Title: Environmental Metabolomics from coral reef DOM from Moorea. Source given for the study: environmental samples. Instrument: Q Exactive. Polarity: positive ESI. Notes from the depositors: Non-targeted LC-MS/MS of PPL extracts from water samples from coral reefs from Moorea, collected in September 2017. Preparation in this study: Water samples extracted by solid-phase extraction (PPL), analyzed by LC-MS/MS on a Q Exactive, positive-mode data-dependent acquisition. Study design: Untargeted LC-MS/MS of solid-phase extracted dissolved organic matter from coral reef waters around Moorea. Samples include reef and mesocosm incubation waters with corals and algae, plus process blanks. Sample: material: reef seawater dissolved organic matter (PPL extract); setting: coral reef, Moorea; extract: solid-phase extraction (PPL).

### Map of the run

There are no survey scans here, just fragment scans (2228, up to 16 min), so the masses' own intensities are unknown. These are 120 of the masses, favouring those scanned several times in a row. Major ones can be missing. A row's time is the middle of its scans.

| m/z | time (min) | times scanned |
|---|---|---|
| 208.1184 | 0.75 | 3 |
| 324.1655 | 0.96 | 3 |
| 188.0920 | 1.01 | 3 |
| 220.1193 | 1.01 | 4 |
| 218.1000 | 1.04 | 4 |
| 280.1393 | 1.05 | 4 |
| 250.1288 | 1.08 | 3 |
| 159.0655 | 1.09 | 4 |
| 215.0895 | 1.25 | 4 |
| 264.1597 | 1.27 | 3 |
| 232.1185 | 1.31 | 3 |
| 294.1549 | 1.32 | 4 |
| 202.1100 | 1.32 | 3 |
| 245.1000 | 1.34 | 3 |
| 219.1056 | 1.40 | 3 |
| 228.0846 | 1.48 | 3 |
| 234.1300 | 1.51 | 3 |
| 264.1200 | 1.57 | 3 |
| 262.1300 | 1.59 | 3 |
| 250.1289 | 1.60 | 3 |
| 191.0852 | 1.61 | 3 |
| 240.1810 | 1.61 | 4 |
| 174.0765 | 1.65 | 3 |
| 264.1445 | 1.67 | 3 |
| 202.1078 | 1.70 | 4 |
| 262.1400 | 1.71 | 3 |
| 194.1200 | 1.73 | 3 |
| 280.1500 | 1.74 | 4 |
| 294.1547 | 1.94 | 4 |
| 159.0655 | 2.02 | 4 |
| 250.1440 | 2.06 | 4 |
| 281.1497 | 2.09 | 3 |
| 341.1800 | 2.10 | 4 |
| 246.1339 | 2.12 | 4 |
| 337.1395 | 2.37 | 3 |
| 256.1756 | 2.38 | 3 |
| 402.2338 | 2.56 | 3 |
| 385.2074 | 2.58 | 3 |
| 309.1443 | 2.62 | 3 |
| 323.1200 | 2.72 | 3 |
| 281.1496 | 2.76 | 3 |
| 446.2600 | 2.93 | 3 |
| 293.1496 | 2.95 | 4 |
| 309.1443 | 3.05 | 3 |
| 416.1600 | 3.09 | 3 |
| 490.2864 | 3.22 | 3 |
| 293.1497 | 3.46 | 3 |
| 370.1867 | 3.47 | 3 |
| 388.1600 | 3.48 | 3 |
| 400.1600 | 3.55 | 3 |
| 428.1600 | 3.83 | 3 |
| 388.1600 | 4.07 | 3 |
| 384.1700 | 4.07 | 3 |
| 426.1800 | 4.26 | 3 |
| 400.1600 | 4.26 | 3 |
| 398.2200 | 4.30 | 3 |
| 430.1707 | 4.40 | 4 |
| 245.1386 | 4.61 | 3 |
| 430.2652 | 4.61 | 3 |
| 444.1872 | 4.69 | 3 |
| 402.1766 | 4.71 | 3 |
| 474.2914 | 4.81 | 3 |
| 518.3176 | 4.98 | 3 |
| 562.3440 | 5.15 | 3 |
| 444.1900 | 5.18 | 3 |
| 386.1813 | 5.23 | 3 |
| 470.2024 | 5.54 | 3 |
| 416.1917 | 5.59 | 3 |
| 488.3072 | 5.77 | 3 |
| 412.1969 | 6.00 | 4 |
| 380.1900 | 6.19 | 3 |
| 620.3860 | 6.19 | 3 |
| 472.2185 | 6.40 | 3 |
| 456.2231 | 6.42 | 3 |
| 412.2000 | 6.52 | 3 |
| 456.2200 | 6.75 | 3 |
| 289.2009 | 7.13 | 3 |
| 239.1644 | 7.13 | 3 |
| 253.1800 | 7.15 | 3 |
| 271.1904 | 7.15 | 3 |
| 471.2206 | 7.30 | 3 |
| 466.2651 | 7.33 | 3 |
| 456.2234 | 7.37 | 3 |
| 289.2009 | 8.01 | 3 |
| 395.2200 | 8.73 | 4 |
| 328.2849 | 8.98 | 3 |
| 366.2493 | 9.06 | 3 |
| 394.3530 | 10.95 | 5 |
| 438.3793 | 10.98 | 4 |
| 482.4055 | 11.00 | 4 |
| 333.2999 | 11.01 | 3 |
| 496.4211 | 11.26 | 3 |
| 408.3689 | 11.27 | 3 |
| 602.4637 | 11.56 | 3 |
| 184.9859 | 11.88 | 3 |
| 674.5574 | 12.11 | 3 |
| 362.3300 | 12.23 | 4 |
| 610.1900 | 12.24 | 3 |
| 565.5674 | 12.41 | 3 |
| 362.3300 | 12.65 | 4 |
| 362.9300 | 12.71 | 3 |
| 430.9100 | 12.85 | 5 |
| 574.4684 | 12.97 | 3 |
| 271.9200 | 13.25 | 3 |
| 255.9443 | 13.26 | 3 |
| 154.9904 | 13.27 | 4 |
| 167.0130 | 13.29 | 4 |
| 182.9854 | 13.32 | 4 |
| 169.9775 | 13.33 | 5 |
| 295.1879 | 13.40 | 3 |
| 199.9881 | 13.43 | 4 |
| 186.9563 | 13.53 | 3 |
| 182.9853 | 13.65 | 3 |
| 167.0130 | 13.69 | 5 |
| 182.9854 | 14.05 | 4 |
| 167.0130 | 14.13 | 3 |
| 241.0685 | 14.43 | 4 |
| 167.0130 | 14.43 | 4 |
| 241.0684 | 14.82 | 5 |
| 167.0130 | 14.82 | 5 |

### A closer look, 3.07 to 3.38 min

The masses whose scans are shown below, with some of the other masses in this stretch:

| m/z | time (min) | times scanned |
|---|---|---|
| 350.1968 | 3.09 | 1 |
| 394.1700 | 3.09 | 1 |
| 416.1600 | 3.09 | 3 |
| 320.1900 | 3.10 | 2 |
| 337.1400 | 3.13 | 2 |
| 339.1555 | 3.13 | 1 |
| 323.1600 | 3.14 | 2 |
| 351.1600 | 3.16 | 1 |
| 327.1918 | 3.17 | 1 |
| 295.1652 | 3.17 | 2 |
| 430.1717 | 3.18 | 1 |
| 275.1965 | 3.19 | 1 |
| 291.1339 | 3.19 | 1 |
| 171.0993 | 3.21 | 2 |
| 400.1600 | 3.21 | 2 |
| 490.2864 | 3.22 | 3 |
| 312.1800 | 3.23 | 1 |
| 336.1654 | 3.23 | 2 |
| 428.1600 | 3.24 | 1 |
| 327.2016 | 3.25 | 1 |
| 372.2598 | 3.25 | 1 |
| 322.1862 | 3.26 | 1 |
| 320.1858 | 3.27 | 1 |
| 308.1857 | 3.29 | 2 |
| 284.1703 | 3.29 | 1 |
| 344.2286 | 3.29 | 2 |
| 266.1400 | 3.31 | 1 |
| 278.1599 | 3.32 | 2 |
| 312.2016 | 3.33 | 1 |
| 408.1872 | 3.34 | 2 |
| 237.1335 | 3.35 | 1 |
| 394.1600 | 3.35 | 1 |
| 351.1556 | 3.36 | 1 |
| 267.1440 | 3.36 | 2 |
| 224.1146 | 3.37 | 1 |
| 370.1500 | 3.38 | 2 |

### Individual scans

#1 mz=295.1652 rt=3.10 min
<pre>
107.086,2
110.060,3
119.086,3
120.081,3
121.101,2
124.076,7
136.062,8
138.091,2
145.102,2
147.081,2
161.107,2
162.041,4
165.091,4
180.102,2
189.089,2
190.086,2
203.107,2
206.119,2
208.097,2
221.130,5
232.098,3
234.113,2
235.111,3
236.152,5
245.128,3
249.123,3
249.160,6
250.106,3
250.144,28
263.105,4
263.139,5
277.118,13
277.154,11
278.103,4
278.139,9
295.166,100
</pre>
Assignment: Composition C15H23N2O4+; not identified further. Confidence 0.91.
Fragment ions: 107.086: C8H11+; 110.060: C6H8NO+; 119.086: C9H11+; 120.081: C8H10N+; 121.101: C9H13+; 124.076: C7H10NO+; 138.091: C8H12NO+; 145.102: C11H13+; 147.081: C10H11O+; 161.107: C10H13N2+; 165.091: C10H13O2+; 180.102: C10H14NO2+; 190.086: C11H12NO2+; 203.107: C13H15O2+ (loss of C2H8N2O2); 208.097: C11H14NO3+ (loss of C4H9NO); 232.098: C13H14NO3+; 234.113: C13H16NO3+ (loss of C2H7NO); 236.152: C13H20N2O2+•; 245.128: C14H17N2O2+; 249.123: C13H17N2O3+ (loss of C2H6O); 249.160: C14H21N2O2+ (loss of CH2O2); 250.144: C14H20NO3+ (loss of CH3NO); 263.139: C14H19N2O3+ (loss of CH4O); 277.154: C15H21N2O3+ (loss of H2O); 278.139: C15H20NO4+ (loss of NH3); 295.166: C15H23N2O4+ (precursor)

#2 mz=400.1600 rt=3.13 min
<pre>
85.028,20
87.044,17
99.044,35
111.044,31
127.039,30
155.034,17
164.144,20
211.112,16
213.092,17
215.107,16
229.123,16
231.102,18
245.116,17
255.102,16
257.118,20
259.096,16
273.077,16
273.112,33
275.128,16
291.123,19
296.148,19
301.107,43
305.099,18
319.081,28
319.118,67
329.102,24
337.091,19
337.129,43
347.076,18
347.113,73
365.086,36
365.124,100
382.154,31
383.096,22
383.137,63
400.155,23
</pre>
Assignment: Composition C18H26NO9+; not identified further. Confidence 1.00.
Fragment ions: 85.028: C4H5O2+; 87.044: C4H7O2+; 99.044: C5H7O2+; 111.044: C6H7O2+; 127.039: C6H7O3+; 155.034: C7H7O4+; 164.144: C11H18N+; 211.112: C15H15O+; 213.092: C14H13O2+; 215.107: C14H15O2+; 229.123: C15H17O2+; 231.102: C14H15O3+; 255.102: C16H15O3+; 257.118: C16H17O3+; 259.096: C15H15O4+; 273.077: C15H13O5+; 273.112: C16H17O4+; 275.128: C16H19O4+; 291.123: C16H19O5+; 301.107: C17H17O5+; 319.081: C16H15O7+; 319.118: C17H19O6+; 329.102: C18H17O6+; 337.091: C16H17O8+; 337.129: C17H21O7+ (loss of CH5NO2); 347.113: C18H19O7+ (loss of 2 H2O + NH3); 365.124: C18H21O8+ (loss of H2O + NH3)

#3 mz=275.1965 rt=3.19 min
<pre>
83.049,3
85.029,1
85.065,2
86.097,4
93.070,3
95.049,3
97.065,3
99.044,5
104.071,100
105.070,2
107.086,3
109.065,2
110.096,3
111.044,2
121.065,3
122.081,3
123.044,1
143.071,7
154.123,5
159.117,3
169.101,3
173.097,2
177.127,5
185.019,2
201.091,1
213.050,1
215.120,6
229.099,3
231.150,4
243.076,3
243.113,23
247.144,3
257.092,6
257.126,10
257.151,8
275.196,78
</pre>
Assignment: Candidate ion formulas, none certain: C13H27N2O4+, score 0.12. Small ions: 154.123 C9H16NO+, 143.071 C7H11O3+, 104.071 C4H10NO2+, 99.044 C5H7O2+.

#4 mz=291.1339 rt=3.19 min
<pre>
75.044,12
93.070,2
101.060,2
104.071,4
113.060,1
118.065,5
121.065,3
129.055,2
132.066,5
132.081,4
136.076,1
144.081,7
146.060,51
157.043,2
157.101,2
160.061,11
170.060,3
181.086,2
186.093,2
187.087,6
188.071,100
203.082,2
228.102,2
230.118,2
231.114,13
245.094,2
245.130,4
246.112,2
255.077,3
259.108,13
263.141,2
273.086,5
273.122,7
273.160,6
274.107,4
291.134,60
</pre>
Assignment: Composition C15H19N2O4+; not identified further. Confidence 1.00.
Fragment ions: 75.044: C3H7O2+; 118.065: C8H8N+; 132.066: C5H10NO3+; 132.081: C9H10N+; 144.081: C10H10N+; 146.060: C9H8NO+; 160.061: C6H10NO4+; 187.087: C11H11N2O+; 188.071: C11H10NO2+; 231.114: C13H15N2O2+ (loss of C2H4O2); 259.108: C14H15N2O3+ (loss of CH4O); 274.107: C15H16NO4+ (loss of NH3); 291.134: C15H19N2O4+ (precursor)

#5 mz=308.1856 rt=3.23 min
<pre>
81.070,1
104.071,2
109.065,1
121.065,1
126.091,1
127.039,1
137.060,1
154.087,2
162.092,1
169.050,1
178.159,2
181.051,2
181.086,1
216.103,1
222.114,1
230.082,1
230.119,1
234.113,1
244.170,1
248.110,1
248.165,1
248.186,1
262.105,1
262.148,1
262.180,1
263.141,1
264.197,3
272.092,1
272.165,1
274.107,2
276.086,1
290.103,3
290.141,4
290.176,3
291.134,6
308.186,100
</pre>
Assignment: Best ion formula, uncertain: C17H26NO4+. Confidence 0.80.
Fragment ions: 81.070: C6H9+; 104.071: C4H10NO2+; 109.065: C7H9O+; 121.065: C8H9O+; 126.091: C7H12NO+; 127.039: C6H7O3+; 137.060: C8H9O2+; 154.087: C8H12NO2+; 162.092: C10H12NO+; 169.050: C8H9O4+; 178.159: C12H20N+; 181.051: C9H9O4+; 181.086: C10H13O3+; 230.119: C14H16NO2+; 234.113: C13H16NO3+ (loss of C4H10O); 244.170: C16H22NO+ (loss of CH2O2 + H2O); 248.165: C15H22NO2+ (loss of C2H4O2); 262.180: C16H24NO2+ (loss of CH2O2); 264.197: C16H26NO2+ (loss of CO2); 272.165: C17H22NO2+ (loss of 2 H2O); 290.176: C17H24NO3+ (loss of H2O); 308.186: C17H26NO4+ (precursor)

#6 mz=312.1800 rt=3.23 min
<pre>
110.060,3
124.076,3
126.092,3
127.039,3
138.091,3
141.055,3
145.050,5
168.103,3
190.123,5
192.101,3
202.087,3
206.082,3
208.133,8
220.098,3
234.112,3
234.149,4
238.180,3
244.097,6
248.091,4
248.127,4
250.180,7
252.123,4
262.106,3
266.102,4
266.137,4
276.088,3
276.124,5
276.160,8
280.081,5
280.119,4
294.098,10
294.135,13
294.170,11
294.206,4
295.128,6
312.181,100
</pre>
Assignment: Best ion formula, uncertain: C16H26NO5+. Another ion of the same compound would help confirm this. Confidence 0.52.
Fragment ions: 110.060: C6H8NO+; 124.076: C7H10NO+; 126.092: C7H12NO+; 127.039: C6H7O3+; 138.091: C8H12NO+; 141.055: C7H9O3+; 145.050: C6H9O4+; 168.103: C9H14NO2+; 190.123: C12H16NO+; 208.133: C12H18NO2+; 234.112: C13H16NO3+; 234.149: C14H20NO2+ (loss of C2H6O3); 238.180: C14H24NO2+ (loss of C2H2O3); 250.180: C15H24NO2+ (loss of CH2O3); 252.123: C13H18NO4+ (loss of C3H8O); 276.160: C16H22NO3+ (loss of 2 H2O); 294.170: C16H24NO4+ (loss of H2O); 312.181: C16H26NO5+ (precursor)

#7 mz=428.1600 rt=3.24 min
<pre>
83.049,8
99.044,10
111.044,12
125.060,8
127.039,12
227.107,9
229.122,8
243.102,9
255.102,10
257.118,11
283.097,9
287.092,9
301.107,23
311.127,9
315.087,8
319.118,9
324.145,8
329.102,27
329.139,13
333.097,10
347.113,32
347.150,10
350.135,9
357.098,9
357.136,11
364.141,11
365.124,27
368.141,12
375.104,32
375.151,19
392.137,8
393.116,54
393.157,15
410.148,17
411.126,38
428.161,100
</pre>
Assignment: Small ions: 127.039 C6H7O3+, 125.060 C7H9O2+, 111.044 C6H7O2+, 99.044 C5H7O2+, 83.049 C5H7O+.

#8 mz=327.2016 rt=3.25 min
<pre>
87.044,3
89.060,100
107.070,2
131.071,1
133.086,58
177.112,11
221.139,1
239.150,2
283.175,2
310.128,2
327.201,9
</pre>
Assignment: Composition C14H31O8+; not identified further. Confidence 1.00. Class: Organooxygen compounds.
Fragment ions: 89.060: C4H9O2+; 133.086: C6H13O3+; 177.112: C8H17O4+; 327.201: C14H31O8+ (precursor)

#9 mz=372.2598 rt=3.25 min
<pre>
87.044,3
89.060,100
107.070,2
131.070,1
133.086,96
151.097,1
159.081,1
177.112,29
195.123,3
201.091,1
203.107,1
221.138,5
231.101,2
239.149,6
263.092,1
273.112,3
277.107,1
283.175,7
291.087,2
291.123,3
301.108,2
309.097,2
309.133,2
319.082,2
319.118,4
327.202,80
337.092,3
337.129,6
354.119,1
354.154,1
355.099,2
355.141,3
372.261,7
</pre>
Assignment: C16H38NO8+; most likely C16H34O8 as [M+NH4]+. No structure assigned. Confidence 0.96. Class: Organooxygen compounds.
Ranked candidates for C16H34O8 [M+NH4]+: CCOCCOCCOCCOCCOCCOCCOCCO 20%; other 80%
Fragment ions: 89.060: C4H9O2+; 133.086: C6H13O3+; 177.112: C8H17O4+; 239.149: C10H23O6+; 283.175: C12H27O7+ (loss of C4H11NO); 327.202: C14H31O8+ (loss of C2H7N); 372.261: C16H38NO8+ (precursor)

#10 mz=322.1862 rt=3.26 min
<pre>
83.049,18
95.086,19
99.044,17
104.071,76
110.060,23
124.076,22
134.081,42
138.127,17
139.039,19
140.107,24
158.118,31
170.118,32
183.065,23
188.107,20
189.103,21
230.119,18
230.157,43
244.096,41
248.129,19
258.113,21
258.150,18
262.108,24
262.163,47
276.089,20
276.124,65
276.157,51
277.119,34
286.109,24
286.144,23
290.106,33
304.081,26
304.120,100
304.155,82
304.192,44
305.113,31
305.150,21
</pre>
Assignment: Composition C14H28NO7+; not identified further. This scan alone may not settle the call.

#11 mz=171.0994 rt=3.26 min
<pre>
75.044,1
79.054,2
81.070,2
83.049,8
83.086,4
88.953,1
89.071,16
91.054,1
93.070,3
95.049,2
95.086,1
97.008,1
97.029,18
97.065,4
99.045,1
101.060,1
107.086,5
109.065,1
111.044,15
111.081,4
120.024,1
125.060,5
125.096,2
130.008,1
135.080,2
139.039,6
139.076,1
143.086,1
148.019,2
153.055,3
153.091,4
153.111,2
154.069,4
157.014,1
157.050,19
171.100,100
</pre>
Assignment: Composition C7H16NaO3+; not identified further. Another ion of the same compound would help confirm this.

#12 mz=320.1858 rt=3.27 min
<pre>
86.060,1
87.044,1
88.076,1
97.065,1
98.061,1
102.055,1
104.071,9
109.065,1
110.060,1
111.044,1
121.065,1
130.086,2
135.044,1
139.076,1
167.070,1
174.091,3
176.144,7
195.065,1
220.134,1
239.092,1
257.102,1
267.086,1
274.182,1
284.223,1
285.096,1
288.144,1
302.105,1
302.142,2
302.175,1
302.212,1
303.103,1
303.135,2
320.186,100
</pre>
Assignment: Composition C18H26NO4+; not identified further. Confidence 0.95.
Fragment ions: 86.060: C4H8NO+; 87.044: C4H7O2+; 88.076: C4H10NO+; 97.065: C6H9O+; 98.061: C5H8NO+; 102.055: C4H8NO2+; 104.071: C4H10NO2+; 109.065: C7H9O+; 110.060: C6H8NO+; 111.044: C6H7O2+; 121.065: C8H9O+; 130.086: C6H12NO2+; 135.044: C8H7O2+; 139.076: C8H11O2+; 167.070: C9H11O3+; 174.091: C11H12NO+; 176.144: C12H18N+; 195.065: C10H11O4+; 220.134: C13H18NO2+; 302.175: C18H24NO3+ (loss of H2O); 320.186: C18H26NO4+ (precursor)

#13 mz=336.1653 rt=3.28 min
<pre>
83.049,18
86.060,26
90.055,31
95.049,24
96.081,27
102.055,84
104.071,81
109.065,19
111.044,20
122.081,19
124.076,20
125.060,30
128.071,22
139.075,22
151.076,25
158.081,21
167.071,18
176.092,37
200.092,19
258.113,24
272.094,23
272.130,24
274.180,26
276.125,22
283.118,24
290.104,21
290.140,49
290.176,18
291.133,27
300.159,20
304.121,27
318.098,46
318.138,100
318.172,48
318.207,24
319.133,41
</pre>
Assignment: Best ion formula, uncertain: C14H26NO8+. This scan alone may not settle the call. Confidence 0.80.
Ranked candidates for C14H25NO8 [M+H]+: Validoxylamine A, OCC1=CC(NC2CC(CO)C(O)C(O)C2O)C(O)C(O)C1O 26%; Acarviosin, COC1OC(C)C(NC2C=C(CO)C(O)C(O)C2O)C(O)C1O 9%; NC1C=C(CO)C(OC2CC(CO)C(O)C(O)C2O)C(O)C1O 3%; other 62%
Fragment ions: 83.049: C5H7O+; 86.060: C4H8NO+; 90.055: C3H8NO2+; 95.049: C6H7O+; 96.081: C6H10N+; 102.055: C4H8NO2+; 104.071: C4H10NO2+; 109.065: C7H9O+; 111.044: C6H7O2+; 122.081: C4H12NO3+; 124.076: C7H10NO+; 125.060: C7H9O2+; 128.071: C6H10NO2+; 139.075: C8H11O2+; 151.076: C9H11O2+; 158.081: C7H12NO3+; 167.071: C9H11O3+; 176.092: C7H14NO4+; 200.092: C9H14NO4+; 283.118: C14H19O6+ (loss of 2 H2O + NH3)

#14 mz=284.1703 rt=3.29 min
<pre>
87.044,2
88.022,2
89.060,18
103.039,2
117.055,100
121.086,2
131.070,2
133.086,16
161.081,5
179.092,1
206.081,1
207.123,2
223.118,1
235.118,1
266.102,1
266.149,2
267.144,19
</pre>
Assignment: [M+NH4]+ of C11H22O7; best candidate, uncertain: COC(=O)COCCOCCOCCOCCO. Confidence 0.69.
Ranked candidates for C11H22O7 [M+NH4]+: COC(=O)COCCOCCOCCOCCO 69%; other 31%
Fragment ions: 89.060: C4H9O2+; 117.055: C5H9O3+; 133.086: C6H13O3+; 267.144: C11H23O7+ (loss of NH3)

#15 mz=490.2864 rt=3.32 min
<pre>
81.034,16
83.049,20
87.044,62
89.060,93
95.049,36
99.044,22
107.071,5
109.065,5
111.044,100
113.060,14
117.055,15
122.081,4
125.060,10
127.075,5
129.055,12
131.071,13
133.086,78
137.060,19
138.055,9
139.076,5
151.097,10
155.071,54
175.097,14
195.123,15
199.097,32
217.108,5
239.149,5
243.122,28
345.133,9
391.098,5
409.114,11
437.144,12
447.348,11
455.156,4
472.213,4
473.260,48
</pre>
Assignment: C20H44NO12+; most likely C20H40O12 as [M+NH4]+. No structure assigned. Confidence 0.96. Class: Organooxygen compounds.
Fragment ions: 81.034: C5H5O+; 83.049: C5H7O+; 87.044: C4H7O2+; 89.060: C4H9O2+; 95.049: C6H7O+; 99.044: C5H7O2+; 107.071: C4H11O3+; 109.065: C7H9O+; 111.044: C6H7O2+; 113.060: C6H9O2+; 117.055: C5H9O3+; 125.060: C7H9O2+; 127.075: C7H11O2+; 129.055: C6H9O3+; 131.071: C6H11O3+; 133.086: C6H13O3+; 137.060: C8H9O2+; 139.076: C8H11O2+; 151.097: C6H15O4+; 155.071: C8H11O3+; 175.097: C8H15O4+; 195.123: C8H19O5+; 199.097: C10H15O4+; 217.108: C10H17O5+; 239.149: C10H23O6+; 243.122: C12H19O5+; 473.260: C20H41O12+ (loss of NH3)

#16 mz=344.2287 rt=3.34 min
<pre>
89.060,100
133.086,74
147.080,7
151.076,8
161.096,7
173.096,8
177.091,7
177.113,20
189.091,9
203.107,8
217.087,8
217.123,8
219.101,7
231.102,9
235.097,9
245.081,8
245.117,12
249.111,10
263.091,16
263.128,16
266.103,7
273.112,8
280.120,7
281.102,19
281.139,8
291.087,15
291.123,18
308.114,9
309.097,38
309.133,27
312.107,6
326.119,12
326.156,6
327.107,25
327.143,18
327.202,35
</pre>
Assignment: Likely heptaethylene glycol, OCCOCCOCCOCCOCCOCCOCCO or a close isomer (C14H30O8, [M+NH4]+). Confidence 0.88.
Ranked candidates for C14H30O8 [M+NH4]+: heptaethylene glycol, OCCOCCOCCOCCOCCOCCOCCO 14%; other 86%
Fragment ions: 89.060: C4H9O2+; 133.086: C6H13O3+; 147.080: C10H11O+; 151.076: C9H11O2+; 161.096: C11H13O+; 173.096: C12H13O+; 177.091: C11H13O2+; 177.113: C8H17O4+; 189.091: C12H13O2+; 327.202: C14H31O8+ (loss of NH3)

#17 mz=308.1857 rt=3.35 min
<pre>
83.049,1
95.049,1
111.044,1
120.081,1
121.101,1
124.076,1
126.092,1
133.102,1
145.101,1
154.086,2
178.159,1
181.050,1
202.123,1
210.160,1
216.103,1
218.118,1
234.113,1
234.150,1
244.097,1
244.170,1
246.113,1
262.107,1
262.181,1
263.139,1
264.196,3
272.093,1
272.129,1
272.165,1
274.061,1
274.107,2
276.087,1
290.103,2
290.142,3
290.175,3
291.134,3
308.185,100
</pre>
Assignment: Composition C17H26NO4+; not identified further. This scan alone may not settle the call. Confidence 0.92.
Fragment ions: 83.049: C5H7O+; 95.049: C6H7O+; 111.044: C6H7O2+; 120.081: C8H10N+; 121.101: C9H13+; 124.076: C7H10NO+; 126.092: C7H12NO+; 133.102: C10H13+; 145.101: C11H13+; 154.086: C8H12NO2+; 178.159: C12H20N+; 181.050: C9H9O4+; 202.123: C13H16NO+; 218.118: C13H16NO2+ (loss of C4H10O2); 234.113: C13H16NO3+ (loss of C4H10O); 244.170: C16H22NO+ (loss of CH2O2 + H2O); 246.113: C14H16NO3+; 262.181: C16H24NO2+ (loss of CH2O2); 264.196: C16H26NO2+ (loss of CO2); 272.165: C17H22NO2+ (loss of 2 H2O); 290.175: C17H24NO3+ (loss of H2O); 308.185: C17H26NO4+ (precursor)

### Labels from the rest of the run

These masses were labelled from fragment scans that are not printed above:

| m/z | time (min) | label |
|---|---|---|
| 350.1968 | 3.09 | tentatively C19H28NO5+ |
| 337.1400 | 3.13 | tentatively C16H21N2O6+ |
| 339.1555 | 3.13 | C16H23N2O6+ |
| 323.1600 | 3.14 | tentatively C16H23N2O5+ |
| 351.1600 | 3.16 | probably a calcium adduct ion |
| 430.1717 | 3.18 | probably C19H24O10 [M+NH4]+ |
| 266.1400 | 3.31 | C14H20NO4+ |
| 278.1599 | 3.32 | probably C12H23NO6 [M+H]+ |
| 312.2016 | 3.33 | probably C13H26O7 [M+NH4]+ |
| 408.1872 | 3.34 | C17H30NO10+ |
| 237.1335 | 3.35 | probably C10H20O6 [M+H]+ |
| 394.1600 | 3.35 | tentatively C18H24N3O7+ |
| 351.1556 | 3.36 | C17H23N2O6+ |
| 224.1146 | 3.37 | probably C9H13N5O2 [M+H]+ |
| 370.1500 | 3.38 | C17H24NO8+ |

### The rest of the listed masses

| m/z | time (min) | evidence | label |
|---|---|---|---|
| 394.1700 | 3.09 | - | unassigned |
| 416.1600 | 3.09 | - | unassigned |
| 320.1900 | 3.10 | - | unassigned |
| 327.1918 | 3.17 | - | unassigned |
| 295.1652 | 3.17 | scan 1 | C15H23N2O4+ |
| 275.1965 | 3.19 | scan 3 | unassigned |
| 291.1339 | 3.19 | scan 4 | C15H19N2O4+ |
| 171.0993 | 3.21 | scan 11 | probably C7H16NaO3+ |
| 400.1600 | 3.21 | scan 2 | C18H26NO9+ |
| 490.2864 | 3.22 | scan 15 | probably C20H40O12 [M+NH4]+ |
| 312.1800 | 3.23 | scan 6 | tentatively C16H26NO5+ |
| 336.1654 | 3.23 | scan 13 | tentatively C14H26NO8+ |
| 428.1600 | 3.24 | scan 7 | unassigned |
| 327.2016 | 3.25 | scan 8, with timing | probably [M+H]+ of the molecule that gives 344.2286 (likely heptaethylene glycol or an isomer), usually a lab contaminant |
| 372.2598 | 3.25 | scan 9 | probably C16H34O8 [M+NH4]+, in a PEG-type series, so probably a contaminant |
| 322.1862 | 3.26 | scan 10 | probably C14H28NO7+ |
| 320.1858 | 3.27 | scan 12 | C18H26NO4+ |
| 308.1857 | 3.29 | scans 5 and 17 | tentatively C17H26NO4+ |
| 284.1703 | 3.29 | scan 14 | tentatively COC(=O)COCCOCCOCCOCCO, C11H22O7 [M+NH4]+, usually a lab contaminant |
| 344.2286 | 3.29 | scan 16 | likely heptaethylene glycol or an isomer, C14H30O8 [M+NH4]+, usually a lab contaminant |
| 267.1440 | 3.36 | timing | probably [M+H]+ of the molecule that gives 284.1703 (tentatively COC(=O)COCCOCCOCCOCCO), usually a lab contaminant |

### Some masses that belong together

- At 3.29 min, 2 masses probably come from one molecule, tentatively COC(=O)COCCOCCOCCOCCO (C11H22O7), usually a lab contaminant: 284.1703 [M+NH4]+ and 267.1440 [M+H]+.
- At 3.29 min, 2 masses probably come from one molecule, likely heptaethylene glycol or an isomer (C14H30O8), usually a lab contaminant: 344.2286 [M+NH4]+ and 327.2016 [M+H]+.